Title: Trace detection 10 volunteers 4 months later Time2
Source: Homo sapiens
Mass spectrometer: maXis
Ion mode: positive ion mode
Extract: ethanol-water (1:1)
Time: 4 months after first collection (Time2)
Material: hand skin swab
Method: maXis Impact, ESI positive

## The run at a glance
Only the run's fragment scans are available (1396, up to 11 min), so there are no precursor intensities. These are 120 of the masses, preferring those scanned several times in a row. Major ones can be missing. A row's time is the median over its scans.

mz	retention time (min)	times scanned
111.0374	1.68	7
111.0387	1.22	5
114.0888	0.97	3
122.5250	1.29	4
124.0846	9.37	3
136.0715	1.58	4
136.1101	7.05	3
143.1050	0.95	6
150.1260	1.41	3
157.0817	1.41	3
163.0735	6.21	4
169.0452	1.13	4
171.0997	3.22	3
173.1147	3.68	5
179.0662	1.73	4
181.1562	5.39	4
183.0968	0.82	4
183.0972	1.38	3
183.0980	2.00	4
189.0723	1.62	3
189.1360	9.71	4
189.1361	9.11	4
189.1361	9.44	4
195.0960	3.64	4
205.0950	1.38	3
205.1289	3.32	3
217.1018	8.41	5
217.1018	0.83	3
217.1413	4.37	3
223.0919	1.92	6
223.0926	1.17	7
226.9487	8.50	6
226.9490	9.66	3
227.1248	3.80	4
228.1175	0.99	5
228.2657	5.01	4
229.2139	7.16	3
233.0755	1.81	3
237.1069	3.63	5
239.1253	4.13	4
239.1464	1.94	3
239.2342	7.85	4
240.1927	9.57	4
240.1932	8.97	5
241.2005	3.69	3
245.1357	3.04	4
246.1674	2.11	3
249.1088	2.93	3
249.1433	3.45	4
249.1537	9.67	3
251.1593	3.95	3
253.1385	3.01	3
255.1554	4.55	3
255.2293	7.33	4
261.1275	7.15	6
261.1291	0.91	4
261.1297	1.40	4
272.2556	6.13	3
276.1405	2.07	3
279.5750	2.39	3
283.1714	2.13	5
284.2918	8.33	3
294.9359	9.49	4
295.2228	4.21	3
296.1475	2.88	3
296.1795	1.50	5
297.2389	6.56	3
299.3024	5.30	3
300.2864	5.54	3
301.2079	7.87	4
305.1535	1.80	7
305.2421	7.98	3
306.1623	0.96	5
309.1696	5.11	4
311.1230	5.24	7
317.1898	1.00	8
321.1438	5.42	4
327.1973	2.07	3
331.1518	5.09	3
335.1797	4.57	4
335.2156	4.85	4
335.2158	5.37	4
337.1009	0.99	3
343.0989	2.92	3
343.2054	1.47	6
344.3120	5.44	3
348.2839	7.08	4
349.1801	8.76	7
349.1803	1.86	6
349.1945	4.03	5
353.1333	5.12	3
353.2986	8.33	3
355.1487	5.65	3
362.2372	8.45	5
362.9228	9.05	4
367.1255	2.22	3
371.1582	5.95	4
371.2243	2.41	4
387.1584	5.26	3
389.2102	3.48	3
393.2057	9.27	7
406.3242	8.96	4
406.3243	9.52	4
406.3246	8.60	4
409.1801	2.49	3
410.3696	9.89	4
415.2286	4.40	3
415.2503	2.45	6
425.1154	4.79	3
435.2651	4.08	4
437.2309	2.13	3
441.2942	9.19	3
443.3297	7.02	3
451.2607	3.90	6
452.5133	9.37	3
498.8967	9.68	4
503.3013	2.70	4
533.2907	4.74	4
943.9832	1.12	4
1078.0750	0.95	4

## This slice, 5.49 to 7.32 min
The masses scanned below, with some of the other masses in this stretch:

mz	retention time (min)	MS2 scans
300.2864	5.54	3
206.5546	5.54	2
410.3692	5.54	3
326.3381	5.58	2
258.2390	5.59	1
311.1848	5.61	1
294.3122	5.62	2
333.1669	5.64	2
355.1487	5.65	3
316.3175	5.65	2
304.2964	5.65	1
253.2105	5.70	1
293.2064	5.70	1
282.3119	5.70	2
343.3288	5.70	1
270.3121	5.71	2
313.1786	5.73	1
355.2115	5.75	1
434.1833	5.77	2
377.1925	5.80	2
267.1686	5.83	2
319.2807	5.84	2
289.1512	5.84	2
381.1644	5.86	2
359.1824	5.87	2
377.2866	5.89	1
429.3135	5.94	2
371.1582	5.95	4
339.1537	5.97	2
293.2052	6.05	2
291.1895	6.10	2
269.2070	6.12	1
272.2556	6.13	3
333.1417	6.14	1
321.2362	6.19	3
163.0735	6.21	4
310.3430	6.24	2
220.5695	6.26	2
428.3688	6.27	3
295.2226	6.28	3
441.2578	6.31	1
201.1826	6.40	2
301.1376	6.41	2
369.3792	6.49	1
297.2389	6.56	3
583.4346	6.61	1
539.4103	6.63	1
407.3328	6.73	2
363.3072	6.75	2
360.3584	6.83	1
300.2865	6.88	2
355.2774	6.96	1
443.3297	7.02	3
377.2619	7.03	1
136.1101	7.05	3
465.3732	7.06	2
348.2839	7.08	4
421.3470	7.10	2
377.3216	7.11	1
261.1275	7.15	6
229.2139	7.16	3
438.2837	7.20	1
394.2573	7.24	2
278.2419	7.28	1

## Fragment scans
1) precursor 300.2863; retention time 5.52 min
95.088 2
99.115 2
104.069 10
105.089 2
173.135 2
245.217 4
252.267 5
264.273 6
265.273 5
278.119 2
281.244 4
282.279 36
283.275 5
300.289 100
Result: The ion is C18H38NO2+. This scan alone may not settle the call.

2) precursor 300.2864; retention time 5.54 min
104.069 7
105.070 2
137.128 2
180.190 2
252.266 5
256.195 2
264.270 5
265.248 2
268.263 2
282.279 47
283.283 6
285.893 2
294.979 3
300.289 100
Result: Fragments: 282.279 C18H36NO+, 264.270 C18H34N+, 104.069 C4H10NO2+. Best ion formula, uncertain: C18H38NO2+.

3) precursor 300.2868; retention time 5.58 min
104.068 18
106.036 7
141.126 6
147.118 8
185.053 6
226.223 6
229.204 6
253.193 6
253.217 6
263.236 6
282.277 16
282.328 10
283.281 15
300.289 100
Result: Fragments: 282.277 C18H36NO+, 147.118 C11H15+, 141.126 C9H17O+. Best ion formula, uncertain: C18H38NO2+.

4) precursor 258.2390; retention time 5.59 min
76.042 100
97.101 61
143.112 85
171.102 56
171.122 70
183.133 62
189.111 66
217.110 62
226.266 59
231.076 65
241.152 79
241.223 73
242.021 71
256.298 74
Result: Best ion formula, uncertain: C15H32NO2+. This scan alone may not settle the call. Much of the strong signal is not assigned to this ion.

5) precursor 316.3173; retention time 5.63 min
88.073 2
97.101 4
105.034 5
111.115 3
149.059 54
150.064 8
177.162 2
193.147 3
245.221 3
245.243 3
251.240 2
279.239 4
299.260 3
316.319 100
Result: Best ion formula, uncertain: C19H42NO2+. This scan alone may not settle the call.

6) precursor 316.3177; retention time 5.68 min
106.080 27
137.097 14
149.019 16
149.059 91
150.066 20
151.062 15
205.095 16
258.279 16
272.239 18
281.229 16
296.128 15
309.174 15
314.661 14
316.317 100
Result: Best ion formula, uncertain: C19H42NO2+. This scan alone may not settle the call. Much of the strong signal is not assigned to this ion.

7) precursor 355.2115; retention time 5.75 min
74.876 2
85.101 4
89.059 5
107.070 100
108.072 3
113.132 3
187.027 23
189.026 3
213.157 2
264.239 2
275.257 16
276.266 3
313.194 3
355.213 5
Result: Assigned ions: 275.257 C16H35O3+, 187.027 C4H11O6S+, 107.070 C4H11O3+. Likely 2-(2-dodecoxyethoxy)ethyl hydrogen sulfate, CCCCCCCCCCCCOCCOCCOS(=O)(=O)O or a close isomer (C16H34O6S, [M+H]+). Class: Organic sulfuric acids and derivatives.

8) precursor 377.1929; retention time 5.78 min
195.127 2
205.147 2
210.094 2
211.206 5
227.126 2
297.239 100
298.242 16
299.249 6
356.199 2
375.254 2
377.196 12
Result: Elutes with scan 7, and the two masses fit one molecule, C16H34O6S, as [M+H]+ there and [M+Na]+ here. So this ion is probably C16H34NaO6S+.
Chance of each structure for C16H34O6S [M+Na]+:
  2-(2-dodecoxyethoxy)ethyl hydrogen sulfate, CCCCCCCCCCCCOCCOCCOS(=O)(=O)O: 0.45
  none of these: 0.55

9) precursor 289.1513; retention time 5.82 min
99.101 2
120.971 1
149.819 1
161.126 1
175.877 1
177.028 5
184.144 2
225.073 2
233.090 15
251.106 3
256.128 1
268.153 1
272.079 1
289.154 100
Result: Fragment formulas: 233.090 C8H19NaO4P+, 177.028 C4H11NaO4P+. Tentatively Triisobutyl phosphate, CC(C)COP(=O)(OCC(C)C)OCC(C)C or a related isomer (C12H27O4P, [M+Na]+). Class: Organic phosphoric acids and derivatives.
Chance of each structure for C12H27O4P [M+Na]+:
  Triisobutyl phosphate, CC(C)COP(=O)(OCC(C)C)OCC(C)C: 0.43
  butan-2-yl bis(2-methylpropyl) phosphate, CCC(C)OP(=O)(OCC(C)C)OCC(C)C: 0.05
  dibutyl 2-methylpropyl phosphate, CCCCOP(=O)(OCCCC)OCC(C)C: 0.03
  none of these: 0.49

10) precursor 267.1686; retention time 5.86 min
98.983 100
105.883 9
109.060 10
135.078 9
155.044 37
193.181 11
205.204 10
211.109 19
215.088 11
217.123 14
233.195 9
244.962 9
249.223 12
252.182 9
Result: Comes out with scan 9, and together they fit one molecule, C12H27O4P, as [M+Na]+ there and [M+H]+ here. Without that clue: [M+H]+ of C12H27O4P; best candidate, uncertain: Tributyl phosphate, CCCCOP(=O)(OCCCC)OCCCC. This scan alone may not settle the call.
Chance of each structure for C12H27O4P [M+H]+:
  Tributyl phosphate, CCCCOP(=O)(OCCCC)OCCCC: 0.51
  Triisobutyl phosphate, CC(C)COP(=O)(OCC(C)C)OCC(C)C: 0.05
  none of these: 0.44

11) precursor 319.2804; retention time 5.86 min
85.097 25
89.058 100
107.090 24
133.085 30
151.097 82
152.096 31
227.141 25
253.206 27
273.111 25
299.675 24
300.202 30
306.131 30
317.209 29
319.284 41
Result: Best ion formula, uncertain: C18H39O4+. This scan alone may not settle the call. Much of the strong signal is not assigned to this ion.

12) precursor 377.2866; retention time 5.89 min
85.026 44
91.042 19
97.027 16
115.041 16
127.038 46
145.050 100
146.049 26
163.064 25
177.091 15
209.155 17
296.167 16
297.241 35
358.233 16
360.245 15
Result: Assigned ions: 297.241 C18H33O3+, 145.050 C6H9O4+, 127.038 C6H7O3+. Best ion formula, uncertain: C20H41O6+. Much of the strong signal is not assigned to this ion.

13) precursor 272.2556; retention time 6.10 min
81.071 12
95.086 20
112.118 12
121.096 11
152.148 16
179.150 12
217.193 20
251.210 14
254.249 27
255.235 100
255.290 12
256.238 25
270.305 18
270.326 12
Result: The ion is C16H34NO2+. This scan alone may not settle the call.

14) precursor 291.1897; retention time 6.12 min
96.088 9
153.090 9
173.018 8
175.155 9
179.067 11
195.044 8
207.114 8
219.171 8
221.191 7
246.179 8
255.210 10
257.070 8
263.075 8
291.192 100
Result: Best ion formula, uncertain: C16H28NaO3+. This ion alone may not settle the call.

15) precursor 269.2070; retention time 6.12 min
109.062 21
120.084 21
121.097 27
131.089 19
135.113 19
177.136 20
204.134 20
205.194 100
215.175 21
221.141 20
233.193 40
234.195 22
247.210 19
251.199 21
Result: Best ion formula, uncertain: C16H29O3+. This scan alone may not settle the call. Much of the strong signal is not assigned to this ion.

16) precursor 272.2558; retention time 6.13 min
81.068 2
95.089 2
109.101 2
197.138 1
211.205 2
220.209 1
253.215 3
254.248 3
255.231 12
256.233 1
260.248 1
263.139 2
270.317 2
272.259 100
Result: Assigned ions: 255.231 C16H31O2+, 254.248 C16H32NO+, 211.205 C14H27O+, 109.101 C8H13+. Tentatively Myristoyl Ethanolamide, CCCCCCCCCCCCCC(=O)NCCO or a related isomer (C16H33NO2, [M+H]+).
Chance of each structure for C16H33NO2 [M+H]+:
  Myristoyl Ethanolamide, CCCCCCCCCCCCCC(=O)NCCO: 0.43
  none of these: 0.57

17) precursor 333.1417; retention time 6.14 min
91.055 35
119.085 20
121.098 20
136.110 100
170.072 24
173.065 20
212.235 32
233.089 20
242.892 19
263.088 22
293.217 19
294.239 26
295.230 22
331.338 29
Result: Best ion formula, uncertain: C20H22NaO3+. This ion alone may not settle the call.

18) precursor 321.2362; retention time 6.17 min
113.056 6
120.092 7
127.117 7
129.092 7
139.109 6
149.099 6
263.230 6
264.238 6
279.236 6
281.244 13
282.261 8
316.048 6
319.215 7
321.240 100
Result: Best ion formula, uncertain: C18H34NaO3+. This ion alone may not settle the call.

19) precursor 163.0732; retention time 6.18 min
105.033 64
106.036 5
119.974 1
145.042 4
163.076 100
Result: Best ion formula, uncertain: C10H11O2+. Possibly formed in the source.

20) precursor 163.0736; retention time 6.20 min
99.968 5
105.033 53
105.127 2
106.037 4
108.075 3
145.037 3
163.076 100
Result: The ion is C10H11O2+. This scan alone may not settle the call.
Chance of each structure:
  Allyl benzoate, C=CCOC(=O)c1ccccc1 as [M+H]+: 0.34
  Benzoylacetone, CC(=O)CC(=O)c1ccccc1 as [M+H]+: 0.10
  3-hydroxypropyl benzoate, O=C(OCCCO)c1ccccc1 as [M+H-H2O]+: 0.05
  none of these: 0.51

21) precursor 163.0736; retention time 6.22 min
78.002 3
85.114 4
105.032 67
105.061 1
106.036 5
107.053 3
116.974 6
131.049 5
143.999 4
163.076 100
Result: The ion is C10H11O2+. This scan alone may not settle the call.
Chance of each structure:
  Allyl benzoate, C=CCOC(=O)c1ccccc1 as [M+H]+: 0.34
  Benzoylacetone, CC(=O)CC(=O)c1ccccc1 as [M+H]+: 0.10
  3-hydroxypropyl benzoate, O=C(OCCCO)c1ccccc1 as [M+H-H2O]+: 0.05
  none of these: 0.51

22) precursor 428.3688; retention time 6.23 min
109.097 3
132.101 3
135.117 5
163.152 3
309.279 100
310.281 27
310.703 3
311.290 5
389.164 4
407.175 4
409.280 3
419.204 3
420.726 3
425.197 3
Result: The ion is C25H50NO4+. This scan alone may not settle the call.
Chance of each structure for C25H50NO4 [M]+:
  CCCCCCCCC=CCCCCCCCC(=O)OCC[N+](C)(CCO)CCO: 0.16
  none of these: 0.84

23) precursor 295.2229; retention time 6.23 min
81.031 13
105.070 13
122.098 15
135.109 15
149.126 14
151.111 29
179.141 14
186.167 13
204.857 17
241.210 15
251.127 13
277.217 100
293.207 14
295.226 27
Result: Best ion formula, uncertain: C18H31O3+. This scan alone may not settle the call. Much of the strong signal is not assigned to this ion.

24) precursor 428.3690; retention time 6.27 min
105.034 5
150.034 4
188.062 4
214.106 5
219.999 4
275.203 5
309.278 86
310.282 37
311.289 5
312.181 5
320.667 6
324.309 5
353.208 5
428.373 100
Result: The ion is C25H50NO4+. This scan alone may not settle the call.
Chance of each structure for C25H50NO4 [M]+:
  CCCCCCCCC=CCCCCCCCC(=O)OCC[N+](C)(CCO)CCO: 0.16
  none of these: 0.84

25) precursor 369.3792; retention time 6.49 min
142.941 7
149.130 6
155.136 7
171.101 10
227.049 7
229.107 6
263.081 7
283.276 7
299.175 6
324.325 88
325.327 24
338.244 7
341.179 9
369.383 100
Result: Likely Stearamidopropyl dimethylamine, CCCCCCCCCCCCCCCCCC(=O)NCCCN(C)C or a close isomer (C23H48N2O, [M+H]+). Class: Fatty Acyls. This scan alone may not settle the call.

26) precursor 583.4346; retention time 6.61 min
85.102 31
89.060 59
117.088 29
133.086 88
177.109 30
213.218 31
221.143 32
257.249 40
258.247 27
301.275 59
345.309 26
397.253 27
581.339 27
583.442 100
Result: Assigned product ions: 301.275 C18H37O3+, 257.249 C16H33O2+, 133.086 C6H13O3+, 89.060 C4H9O2+, 85.102 C6H13+. Tentatively Polidocanol, CCCCCCCCCCCCOCCOCCOCCOCCOCCOCCOCCOCCOCCO or a related isomer (C30H62O10, [M+H]+).

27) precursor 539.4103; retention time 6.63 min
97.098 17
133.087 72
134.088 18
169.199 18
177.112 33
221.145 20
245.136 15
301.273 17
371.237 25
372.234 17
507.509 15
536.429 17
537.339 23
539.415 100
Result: Assigned product ions: 177.112 C8H17O4+, 133.087 C6H13O3+. Best ion formula, uncertain: C28H59O9+.

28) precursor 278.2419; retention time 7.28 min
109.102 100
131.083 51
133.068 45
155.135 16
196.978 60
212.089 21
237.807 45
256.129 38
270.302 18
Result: The ion is C16H33NNaO+. This ion alone may not settle the call.

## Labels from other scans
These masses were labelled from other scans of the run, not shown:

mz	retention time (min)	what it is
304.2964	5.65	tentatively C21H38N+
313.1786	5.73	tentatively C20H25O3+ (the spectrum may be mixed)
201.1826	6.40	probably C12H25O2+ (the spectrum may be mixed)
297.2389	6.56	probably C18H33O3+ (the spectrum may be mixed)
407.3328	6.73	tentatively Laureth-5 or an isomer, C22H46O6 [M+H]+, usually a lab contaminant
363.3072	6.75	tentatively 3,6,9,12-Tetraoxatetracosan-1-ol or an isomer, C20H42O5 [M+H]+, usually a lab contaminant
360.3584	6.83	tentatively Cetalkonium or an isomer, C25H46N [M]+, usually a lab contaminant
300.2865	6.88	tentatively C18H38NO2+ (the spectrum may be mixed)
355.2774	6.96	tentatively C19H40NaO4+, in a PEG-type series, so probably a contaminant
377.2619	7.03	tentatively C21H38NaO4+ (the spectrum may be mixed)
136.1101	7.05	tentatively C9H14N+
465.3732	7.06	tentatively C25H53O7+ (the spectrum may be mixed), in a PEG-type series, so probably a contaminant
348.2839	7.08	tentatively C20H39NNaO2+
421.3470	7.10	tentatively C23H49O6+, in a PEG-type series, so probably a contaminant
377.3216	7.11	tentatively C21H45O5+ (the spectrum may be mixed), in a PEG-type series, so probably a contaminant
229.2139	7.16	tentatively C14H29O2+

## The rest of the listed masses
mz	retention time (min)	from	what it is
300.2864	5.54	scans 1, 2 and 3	probably C18H38NO2+
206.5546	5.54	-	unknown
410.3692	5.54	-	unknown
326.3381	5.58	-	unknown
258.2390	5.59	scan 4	tentatively C15H32NO2+ (the spectrum may be mixed)
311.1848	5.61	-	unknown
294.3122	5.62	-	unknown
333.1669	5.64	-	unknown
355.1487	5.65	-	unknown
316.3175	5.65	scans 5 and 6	tentatively C19H42NO2+
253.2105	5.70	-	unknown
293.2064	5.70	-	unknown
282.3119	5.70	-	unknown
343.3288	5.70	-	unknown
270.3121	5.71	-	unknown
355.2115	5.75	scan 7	likely 2-(2-dodecoxyethoxy)ethyl hydrogen sulfate or an isomer, C16H34O6S [M+H]+, usually a lab contaminant
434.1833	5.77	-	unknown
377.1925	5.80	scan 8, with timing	probably [M+Na]+ of the molecule that gives 355.2115 (likely 2-(2-dodecoxyethoxy)ethyl hydrogen sulfate or an isomer), usually a lab contaminant
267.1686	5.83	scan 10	tentatively Tributyl phosphate, C12H27O4P [M+H]+, usually a lab contaminant
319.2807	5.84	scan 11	tentatively C18H39O4+ (the spectrum may be mixed)
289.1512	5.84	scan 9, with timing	tentatively Triisobutyl phosphate or an isomer, C12H27O4P [M+Na]+, usually a lab contaminant, though it may just be [M+Na]+ of the molecule that gives 267.1686 (tentatively Tributyl phosphate), usually a lab contaminant
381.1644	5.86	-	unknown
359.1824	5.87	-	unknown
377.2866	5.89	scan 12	tentatively C20H41O6+ (the spectrum may be mixed)
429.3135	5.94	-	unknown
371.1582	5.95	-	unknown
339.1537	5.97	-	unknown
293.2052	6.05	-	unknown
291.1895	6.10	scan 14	tentatively C16H28NaO3+
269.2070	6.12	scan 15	tentatively C16H29O3+ (the spectrum may be mixed)
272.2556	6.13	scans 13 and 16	tentatively Myristoyl Ethanolamide or an isomer, C16H33NO2 [M+H]+
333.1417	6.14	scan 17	tentatively C20H22NaO3+
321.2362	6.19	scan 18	tentatively C18H34NaO3+
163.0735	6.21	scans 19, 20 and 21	tentatively C10H11O2+
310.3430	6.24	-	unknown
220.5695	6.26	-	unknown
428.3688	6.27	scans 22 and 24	probably C25H50NO4+
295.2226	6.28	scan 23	tentatively C18H31O3+ (the spectrum may be mixed)
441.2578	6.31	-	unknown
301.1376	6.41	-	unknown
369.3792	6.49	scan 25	likely Stearamidopropyl dimethylamine or an isomer, C23H48N2O [M+H]+, usually a lab contaminant
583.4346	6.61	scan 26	tentatively Polidocanol or an isomer, C30H62O10 [M+H]+, usually a lab contaminant
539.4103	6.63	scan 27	tentatively C28H59O9+
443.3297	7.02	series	probably a PEG-type polymer or detergent, in a series with steps of C2H4O
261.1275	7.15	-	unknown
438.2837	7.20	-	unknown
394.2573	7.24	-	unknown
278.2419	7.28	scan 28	probably C16H33NNaO+

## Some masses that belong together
- At 5.75 min, 2 masses probably come from one molecule, likely 2-(2-dodecoxyethoxy)ethyl hydrogen sulfate or an isomer (C16H34O6S), usually a lab contaminant: 355.2115 [M+H]+ and 377.1925 [M+Na]+.